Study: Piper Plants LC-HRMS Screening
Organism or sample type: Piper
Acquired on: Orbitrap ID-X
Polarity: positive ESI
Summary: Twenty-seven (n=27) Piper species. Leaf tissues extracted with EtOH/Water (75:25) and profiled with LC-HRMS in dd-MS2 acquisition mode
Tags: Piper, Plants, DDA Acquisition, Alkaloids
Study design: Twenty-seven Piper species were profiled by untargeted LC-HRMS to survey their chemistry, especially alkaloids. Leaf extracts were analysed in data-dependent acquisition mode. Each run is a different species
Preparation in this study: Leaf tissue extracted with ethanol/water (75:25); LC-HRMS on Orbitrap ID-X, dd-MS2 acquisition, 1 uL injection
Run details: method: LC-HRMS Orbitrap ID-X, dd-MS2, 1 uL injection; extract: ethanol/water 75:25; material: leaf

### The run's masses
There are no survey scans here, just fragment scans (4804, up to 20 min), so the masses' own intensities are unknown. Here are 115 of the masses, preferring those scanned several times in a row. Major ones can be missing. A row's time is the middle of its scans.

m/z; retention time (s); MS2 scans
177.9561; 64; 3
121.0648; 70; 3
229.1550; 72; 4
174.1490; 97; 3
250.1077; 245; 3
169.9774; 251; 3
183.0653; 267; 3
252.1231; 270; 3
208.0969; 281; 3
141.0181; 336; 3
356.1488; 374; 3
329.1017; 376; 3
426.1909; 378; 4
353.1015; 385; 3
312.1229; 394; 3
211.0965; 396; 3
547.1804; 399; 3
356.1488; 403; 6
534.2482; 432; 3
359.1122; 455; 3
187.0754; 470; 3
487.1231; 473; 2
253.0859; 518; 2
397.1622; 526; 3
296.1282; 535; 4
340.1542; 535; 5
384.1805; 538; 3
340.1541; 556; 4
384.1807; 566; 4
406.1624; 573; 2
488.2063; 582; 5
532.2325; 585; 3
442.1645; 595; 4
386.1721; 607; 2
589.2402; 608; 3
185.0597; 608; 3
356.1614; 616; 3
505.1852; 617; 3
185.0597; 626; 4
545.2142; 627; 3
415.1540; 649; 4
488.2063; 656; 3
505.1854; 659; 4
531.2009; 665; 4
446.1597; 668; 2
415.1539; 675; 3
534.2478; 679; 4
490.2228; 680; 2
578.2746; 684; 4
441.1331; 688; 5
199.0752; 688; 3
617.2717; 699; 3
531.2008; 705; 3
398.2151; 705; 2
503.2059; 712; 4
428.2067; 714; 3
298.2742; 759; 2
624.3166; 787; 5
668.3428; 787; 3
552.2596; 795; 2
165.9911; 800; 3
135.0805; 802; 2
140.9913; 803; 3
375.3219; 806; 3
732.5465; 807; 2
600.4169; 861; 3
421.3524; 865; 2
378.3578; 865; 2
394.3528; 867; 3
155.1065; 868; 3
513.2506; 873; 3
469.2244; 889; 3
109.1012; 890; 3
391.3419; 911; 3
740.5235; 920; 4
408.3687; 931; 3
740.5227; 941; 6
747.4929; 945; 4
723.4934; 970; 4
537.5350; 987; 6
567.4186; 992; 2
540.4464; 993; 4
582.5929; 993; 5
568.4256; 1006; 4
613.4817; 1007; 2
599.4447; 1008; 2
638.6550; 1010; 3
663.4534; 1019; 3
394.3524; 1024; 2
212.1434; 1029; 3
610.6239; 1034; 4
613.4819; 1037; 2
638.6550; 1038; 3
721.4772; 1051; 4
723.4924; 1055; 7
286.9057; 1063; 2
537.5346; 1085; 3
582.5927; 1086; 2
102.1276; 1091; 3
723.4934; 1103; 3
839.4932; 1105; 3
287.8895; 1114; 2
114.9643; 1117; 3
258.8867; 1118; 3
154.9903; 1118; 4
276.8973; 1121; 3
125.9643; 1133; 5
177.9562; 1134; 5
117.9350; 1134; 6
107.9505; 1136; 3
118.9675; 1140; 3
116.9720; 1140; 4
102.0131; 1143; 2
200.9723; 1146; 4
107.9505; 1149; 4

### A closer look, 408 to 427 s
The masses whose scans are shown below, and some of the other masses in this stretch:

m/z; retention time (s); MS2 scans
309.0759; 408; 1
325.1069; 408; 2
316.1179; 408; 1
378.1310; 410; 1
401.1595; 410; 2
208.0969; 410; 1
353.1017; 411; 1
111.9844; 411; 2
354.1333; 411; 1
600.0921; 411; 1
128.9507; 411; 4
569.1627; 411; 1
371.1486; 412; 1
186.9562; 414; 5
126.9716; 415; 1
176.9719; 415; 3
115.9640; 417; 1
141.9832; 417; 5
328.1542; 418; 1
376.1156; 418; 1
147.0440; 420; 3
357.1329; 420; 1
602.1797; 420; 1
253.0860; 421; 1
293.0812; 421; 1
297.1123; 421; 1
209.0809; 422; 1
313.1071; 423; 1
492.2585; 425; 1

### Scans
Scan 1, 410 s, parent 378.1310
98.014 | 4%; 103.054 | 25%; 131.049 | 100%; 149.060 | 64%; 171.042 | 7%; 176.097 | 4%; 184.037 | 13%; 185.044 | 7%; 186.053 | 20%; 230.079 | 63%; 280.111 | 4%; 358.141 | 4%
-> Ion formula probably C20H21NNaO5+. Another ion of the same compound would help confirm this.
Annotated peaks:
103.054 C8H7+
131.049 C9H7O+
149.060 C9H9O2+
171.042 C9H8NaO2+
184.037 C9H7NNaO2+
185.044 C8H9O5+
186.053 C9H9NNaO2+
230.079 C11H13NNaO3+

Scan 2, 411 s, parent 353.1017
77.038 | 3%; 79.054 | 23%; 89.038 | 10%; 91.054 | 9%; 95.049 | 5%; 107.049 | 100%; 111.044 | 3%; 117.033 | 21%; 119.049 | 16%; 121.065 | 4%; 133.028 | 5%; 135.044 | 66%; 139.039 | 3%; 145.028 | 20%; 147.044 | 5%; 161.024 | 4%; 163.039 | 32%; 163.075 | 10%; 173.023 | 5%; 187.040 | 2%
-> Composition C20H17O6+; not identified further.
Annotated peaks:
79.054 C6H7+
89.038 C7H5+
91.054 C7H7+
95.049 C6H7O+
107.049 C7H7O+
117.033 C8H5O+
119.049 C8H7O+
133.028 C8H5O2+
135.044 C8H7O2+
145.028 C9H5O2+
147.044 C9H7O2+
161.024 C9H5O3+
163.039 C9H7O3+
163.075 C10H11O2+

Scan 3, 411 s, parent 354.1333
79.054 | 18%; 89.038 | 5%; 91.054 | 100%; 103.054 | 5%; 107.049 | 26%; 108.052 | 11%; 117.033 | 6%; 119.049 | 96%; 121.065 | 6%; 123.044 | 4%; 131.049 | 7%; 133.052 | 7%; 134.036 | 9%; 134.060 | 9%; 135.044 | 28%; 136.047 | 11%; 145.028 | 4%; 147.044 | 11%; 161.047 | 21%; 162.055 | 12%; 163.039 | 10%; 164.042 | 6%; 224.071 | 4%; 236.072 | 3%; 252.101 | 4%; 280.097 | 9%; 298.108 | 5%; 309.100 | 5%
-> Ion formula probably C20H20NO5+.
Annotated peaks:
79.054 C6H7+
89.038 C7H5+
91.054 C7H7+
103.054 C8H7+
107.049 C7H7O+
117.033 C8H5O+
119.049 C8H7O+
121.065 C8H9O+
123.044 C7H7O2+
131.049 C9H7O+
134.060 C8H8NO+
135.044 C8H7O2+
145.028 C9H5O2+
147.044 C9H7O2+
161.047 C9H7NO2+•
162.055 C9H8NO2+
163.039 C9H7O3+
252.101 C16H14NO2+

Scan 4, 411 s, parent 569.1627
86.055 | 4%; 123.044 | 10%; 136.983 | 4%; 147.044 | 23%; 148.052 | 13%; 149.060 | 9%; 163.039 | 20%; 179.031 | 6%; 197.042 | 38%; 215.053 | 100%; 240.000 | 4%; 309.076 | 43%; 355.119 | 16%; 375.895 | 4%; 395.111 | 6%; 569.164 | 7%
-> C27H30NaO12+; most likely C27H30O12 as [M+Na]+. No structure assigned.
Possible structures for C27H30O12 [M+Na]+ (probability):
COc1cc(C2Oc3c(OC)cc(C=CC(=O)OC4CC(O)(C(=O)O)CC(O)C4O)cc3C2CO)ccc1O: 0.12
COc1cc(C2Oc3c(OC)cc(C=CC(=O)OC4C(O)CC(O)(C(=O)O)CC4O)cc3C2CO)ccc1O: 0.04
none of these: 0.84
Annotated peaks:
123.044 C7H7O2+
147.044 C9H7O2+
148.052 C9H8O2+•
149.060 C9H9O2+
163.039 C9H7O3+
179.031 C7H8NaO4+
197.042 C7H10NaO5+
215.053 C7H12NaO6+
395.111 C22H19O7+
569.164 precursor

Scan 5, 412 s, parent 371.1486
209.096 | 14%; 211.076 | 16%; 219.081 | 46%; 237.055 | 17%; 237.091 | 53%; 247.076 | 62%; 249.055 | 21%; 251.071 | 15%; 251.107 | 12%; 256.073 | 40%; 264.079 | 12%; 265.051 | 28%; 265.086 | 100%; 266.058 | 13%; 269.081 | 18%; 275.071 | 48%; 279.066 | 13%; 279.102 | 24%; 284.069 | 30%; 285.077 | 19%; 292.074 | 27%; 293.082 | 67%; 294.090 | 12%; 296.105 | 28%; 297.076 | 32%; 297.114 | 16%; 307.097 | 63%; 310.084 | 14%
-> Mass differences fit C6H10O5 to 209.096. Formula: undetermined. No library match.

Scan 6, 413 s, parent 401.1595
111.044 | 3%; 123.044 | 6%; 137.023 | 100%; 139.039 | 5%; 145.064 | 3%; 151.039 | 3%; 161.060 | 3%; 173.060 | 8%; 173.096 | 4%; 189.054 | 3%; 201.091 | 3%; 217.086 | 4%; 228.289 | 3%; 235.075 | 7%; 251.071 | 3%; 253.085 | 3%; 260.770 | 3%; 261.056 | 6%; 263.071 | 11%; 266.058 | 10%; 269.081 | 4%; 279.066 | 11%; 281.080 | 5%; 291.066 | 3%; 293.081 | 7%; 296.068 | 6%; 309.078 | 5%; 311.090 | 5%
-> C22H25O7+; most likely C22H24O7 as [M+H]+. No structure assigned.
Annotated peaks:
123.044 C7H7O2+
137.023 C7H5O3+
139.039 C7H7O3+
173.060 C11H9O2+
217.086 C13H13O3+
235.075 C16H11O2+
269.081 C16H13O4+
281.080 C17H13O4+
311.090 C18H15O5+

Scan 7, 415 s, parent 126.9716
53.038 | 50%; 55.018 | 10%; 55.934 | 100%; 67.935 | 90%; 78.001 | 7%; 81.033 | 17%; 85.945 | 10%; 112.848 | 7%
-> Reads as iron adduct ion (FeC3H5NO+).

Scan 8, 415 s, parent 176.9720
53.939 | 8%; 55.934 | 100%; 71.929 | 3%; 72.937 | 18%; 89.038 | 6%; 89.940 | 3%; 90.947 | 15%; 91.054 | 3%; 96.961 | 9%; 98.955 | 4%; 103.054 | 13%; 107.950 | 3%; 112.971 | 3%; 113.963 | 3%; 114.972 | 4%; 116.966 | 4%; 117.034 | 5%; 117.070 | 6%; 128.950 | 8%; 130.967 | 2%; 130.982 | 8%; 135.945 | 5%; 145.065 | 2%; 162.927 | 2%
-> Likely inorganic or metal-containing ion.

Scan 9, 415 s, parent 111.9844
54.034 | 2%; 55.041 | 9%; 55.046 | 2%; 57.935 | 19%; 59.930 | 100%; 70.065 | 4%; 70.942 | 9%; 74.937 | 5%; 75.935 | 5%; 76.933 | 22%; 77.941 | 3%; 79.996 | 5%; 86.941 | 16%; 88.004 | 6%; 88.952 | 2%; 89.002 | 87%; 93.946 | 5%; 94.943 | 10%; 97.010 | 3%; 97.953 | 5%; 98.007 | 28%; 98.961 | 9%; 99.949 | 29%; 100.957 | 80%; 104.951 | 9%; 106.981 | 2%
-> Likely inorganic or metal-containing ion.

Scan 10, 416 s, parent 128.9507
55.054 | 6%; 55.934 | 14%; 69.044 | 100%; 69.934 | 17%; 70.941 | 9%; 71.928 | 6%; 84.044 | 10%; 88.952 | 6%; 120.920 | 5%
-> Ion formula probably C2H3Cl2O2+. This spectrum alone may not be enough to confirm it. Much of the strong signal is not assigned to this ion.

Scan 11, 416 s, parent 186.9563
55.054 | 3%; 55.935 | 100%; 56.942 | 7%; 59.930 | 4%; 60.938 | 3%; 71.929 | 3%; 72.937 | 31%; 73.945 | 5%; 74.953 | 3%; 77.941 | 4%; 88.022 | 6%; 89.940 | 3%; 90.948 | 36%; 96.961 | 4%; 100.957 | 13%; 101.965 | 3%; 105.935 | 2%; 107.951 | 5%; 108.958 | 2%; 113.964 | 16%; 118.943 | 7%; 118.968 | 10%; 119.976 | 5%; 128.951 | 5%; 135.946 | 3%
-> Likely inorganic or metal-containing ion.

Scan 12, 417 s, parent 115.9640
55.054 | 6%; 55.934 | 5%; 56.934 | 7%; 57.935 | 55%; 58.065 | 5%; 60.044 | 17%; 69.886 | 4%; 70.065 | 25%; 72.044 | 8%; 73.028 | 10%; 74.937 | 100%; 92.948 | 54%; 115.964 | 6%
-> Reads as nickel adduct ion (NiC2H4NO+).

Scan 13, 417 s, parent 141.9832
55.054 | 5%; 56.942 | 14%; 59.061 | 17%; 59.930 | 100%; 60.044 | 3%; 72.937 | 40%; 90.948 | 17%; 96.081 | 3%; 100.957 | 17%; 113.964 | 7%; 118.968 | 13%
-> Likely inorganic or metal-containing ion.

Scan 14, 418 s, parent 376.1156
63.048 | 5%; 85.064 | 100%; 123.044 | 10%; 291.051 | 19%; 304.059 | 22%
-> Fragments with one fitting formula: 123.044 C7H7O2+, 85.064 C5H9O+. Ranked ion formulas (unconfirmed): C20H19NNaO5+, score 0.21. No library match.

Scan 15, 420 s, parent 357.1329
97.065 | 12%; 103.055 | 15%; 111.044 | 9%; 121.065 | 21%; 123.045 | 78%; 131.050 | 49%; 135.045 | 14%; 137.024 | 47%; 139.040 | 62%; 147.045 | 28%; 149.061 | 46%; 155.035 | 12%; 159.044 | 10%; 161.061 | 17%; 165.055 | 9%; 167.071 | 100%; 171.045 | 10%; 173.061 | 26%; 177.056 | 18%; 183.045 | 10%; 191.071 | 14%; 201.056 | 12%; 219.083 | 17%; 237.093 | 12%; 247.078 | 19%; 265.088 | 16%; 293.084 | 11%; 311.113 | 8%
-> Composition C20H21O6+; not identified further. A better scan would help confirm this.

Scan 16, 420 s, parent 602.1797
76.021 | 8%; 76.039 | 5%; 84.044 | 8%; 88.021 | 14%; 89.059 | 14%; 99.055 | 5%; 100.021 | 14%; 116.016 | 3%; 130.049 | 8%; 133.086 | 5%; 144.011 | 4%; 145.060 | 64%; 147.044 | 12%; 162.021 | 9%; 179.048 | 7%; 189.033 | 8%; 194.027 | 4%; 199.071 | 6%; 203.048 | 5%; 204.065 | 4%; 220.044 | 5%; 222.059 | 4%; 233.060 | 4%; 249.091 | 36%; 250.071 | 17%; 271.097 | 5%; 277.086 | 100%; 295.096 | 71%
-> Fragments with one fitting formula: 145.060 C5H9N2O3+, 133.086 C6H13O3+, 130.049 C5H8NO3+, 99.055 C4H7N2O+, 89.059 C4H9O2+, 84.044 C4H6NO+. Ranked ion formulas (unconfirmed): C28H32N3O10S+, score 0.11. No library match.

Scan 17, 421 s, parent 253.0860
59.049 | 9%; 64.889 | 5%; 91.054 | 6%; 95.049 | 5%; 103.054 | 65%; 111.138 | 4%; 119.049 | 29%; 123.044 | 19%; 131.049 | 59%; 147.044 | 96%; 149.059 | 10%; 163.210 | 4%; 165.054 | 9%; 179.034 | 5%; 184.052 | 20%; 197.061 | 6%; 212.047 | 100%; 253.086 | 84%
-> C16H13O3+; most likely C16H12O3 as [M+H]+. No structure assigned.
Possible structures for C16H12O3 [M+H]+ (probability):
3-prop-2-enoxyxanthen-9-one, C=CCOc1ccc2c(=O)c3ccccc3oc2c1: 0.39
3-prop-2-enoxybenzo[c]chromen-6-one, C=CCOc1ccc2c(c1)oc(=O)c1ccccc12: 0.04
none of these: 0.57
Annotated peaks:
91.054 C7H7+
95.049 C6H7O+
103.054 C8H7+
119.049 C8H7O+
123.044 C7H7O2+
131.049 C9H7O+
147.044 C9H7O2+
149.059 C9H9O2+
165.054 C9H9O3+
184.052 C12H8O2+•
212.047 C13H8O3+•
253.086 precursor

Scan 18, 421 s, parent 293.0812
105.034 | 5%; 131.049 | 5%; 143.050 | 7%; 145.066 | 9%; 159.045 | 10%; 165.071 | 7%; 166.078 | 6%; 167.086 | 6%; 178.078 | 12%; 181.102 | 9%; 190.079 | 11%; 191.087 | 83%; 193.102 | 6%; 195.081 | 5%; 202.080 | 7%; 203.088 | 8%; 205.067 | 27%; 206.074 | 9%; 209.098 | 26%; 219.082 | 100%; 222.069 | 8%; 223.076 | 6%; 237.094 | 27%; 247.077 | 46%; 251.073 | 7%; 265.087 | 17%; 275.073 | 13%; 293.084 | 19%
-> Ion formula probably C18H13O4+. Another ion of the same compound would help confirm this.

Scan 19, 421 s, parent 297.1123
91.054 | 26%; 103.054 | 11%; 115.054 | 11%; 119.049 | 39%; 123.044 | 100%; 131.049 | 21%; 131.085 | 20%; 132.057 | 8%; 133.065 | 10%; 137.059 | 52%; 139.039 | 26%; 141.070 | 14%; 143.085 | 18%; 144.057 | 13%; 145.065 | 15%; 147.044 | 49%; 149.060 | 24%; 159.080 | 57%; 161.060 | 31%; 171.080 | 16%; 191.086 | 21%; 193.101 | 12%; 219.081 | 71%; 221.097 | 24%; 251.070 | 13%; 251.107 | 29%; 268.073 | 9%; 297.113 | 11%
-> C18H17O4+; most likely C18H16O4 as [M+H]+. No structure assigned.
Possible structures for C18H16O4 [M+H]+ (probability):
CC1c2cc(C=CC=O)ccc2OC1c1ccc(O)c(O)c1 (in silico): 0.18
Rodgersinine B, CC#Cc1ccc2c(c1)OC(c1ccc(O)cc1O)C(C)O2: 0.11
none of these: 0.71
Annotated peaks:
91.054 C7H7+
103.054 C8H7+
115.054 C9H7+
119.049 C8H7O+
123.044 C7H7O2+
131.049 C9H7O+
131.085 C10H11+
133.065 C9H9O+
137.059 C8H9O2+
139.039 C7H7O3+
141.070 C11H9+
143.085 C11H11+
144.057 C10H8O+•
145.065 C10H9O+
147.044 C9H7O2+
149.060 C9H9O2+
159.080 C11H11O+
161.060 C10H9O2+
171.080 C12H11O+
191.086 C15H11+
193.101 C15H13+
219.081 C16H11O+
251.070 C16H11O3+
251.107 C17H15O2+
297.113 precursor

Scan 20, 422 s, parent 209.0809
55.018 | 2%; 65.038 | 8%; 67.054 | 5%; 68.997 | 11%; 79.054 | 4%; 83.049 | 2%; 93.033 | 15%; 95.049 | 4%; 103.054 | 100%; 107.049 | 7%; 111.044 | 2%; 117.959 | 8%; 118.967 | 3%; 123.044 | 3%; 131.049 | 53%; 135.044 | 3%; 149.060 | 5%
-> Composition C11H13O4+; not identified further.
Possible structures (probability):
5-(3,4-Dihydroxybenzyl)-4,5-dihydrofuran-2(3H)-one, O=C1CCC(Cc2ccc(O)c(O)c2)O1 as [M+H]+: 0.17
4-Hydroxy-(3',4'-dihydroxyphenyl)-valeric acid, O=C(O)CCC(O)Cc1ccc(O)c(O)c1 as [M+H-H2O]+: 0.05
5-[(2,3-dihydroxyphenyl)methyl]oxolan-2-one, O=C1CCC(Cc2cccc(O)c2O)O1 as [M+H]+: 0.03
none of these: 0.75
Annotated peaks:
65.038 C5H5+
67.054 C5H7+
68.997 C3HO2+
93.033 C6H5O+
95.049 C6H7O+
103.054 C8H7+
107.049 C7H7O+
131.049 C9H7O+
149.060 C9H9O2+

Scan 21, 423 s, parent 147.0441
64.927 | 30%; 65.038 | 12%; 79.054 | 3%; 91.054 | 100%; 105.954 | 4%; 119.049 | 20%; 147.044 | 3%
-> Composition C9H7O2+; not identified further.
Annotated peaks:
65.038 C5H5+
91.054 C7H7+
119.049 C8H7O+
147.044 precursor

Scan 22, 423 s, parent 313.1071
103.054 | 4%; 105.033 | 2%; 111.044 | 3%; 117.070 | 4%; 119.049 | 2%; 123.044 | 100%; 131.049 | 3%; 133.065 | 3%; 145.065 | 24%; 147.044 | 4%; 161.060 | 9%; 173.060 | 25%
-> Composition C18H17O5+; not identified further.
Annotated peaks:
117.070 C9H9+
123.044 C7H7O2+
145.065 C10H9O+
147.044 C9H7O2+
161.060 C10H9O2+
173.060 C11H9O2+

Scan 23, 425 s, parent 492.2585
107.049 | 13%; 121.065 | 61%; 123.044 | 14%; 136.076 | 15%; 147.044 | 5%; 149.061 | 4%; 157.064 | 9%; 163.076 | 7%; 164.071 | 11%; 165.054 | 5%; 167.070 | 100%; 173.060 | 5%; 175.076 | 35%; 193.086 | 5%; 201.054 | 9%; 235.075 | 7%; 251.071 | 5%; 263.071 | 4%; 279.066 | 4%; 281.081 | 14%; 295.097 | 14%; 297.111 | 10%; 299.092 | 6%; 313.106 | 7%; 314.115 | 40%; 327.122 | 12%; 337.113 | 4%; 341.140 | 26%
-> Fragments with one fitting formula: 157.064 C11H9O+, 136.076 C8H10NO+, 123.044 C7H7O2+, 121.065 C8H9O+, 107.049 C7H7O+. Formula: undetermined. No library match.

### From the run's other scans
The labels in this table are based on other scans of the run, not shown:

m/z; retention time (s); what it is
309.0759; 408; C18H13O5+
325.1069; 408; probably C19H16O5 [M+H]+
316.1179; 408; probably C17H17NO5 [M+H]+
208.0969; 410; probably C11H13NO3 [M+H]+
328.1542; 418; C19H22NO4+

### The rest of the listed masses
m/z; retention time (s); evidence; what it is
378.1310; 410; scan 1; tentatively C20H21NNaO5+
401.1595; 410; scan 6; probably C22H24O7 [M+H]+
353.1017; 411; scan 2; C20H17O6+
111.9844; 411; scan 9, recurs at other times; probably an inorganic or metal-containing ion (perhaps background, or a peak's tail)
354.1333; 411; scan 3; tentatively C20H20NO5+
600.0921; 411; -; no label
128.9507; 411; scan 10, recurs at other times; tentatively C2H3Cl2O2+ (the spectrum may be mixed) (perhaps background, or a peak's tail)
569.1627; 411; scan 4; probably C27H30O12 [M+Na]+
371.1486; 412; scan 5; no label
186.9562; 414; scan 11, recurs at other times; probably an inorganic or metal-containing ion (perhaps background, or a peak's tail)
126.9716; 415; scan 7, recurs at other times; probably an iron adduct ion (perhaps background, or a peak's tail)
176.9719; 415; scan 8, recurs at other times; probably an inorganic or metal-containing ion (perhaps background, or a peak's tail)
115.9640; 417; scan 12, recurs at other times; probably a nickel adduct ion (perhaps background, or a peak's tail)
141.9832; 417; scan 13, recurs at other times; probably an inorganic or metal-containing ion (perhaps background, or a peak's tail)
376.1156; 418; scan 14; no label
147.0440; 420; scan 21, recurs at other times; C9H7O2+ (perhaps background, or a peak's tail)
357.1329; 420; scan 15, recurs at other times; probably C20H21O6+ (perhaps background, or a peak's tail)
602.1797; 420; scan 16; no label
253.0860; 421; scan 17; probably C16H12O3 [M+H]+
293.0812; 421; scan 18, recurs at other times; tentatively C18H13O4+ (perhaps background, or a peak's tail)
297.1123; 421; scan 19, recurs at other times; probably C18H16O4 [M+H]+ (perhaps background, or a peak's tail)
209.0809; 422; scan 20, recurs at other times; C11H13O4+ (perhaps background, or a peak's tail)
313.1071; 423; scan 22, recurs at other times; C18H17O5+ (perhaps background, or a peak's tail)
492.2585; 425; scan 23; no label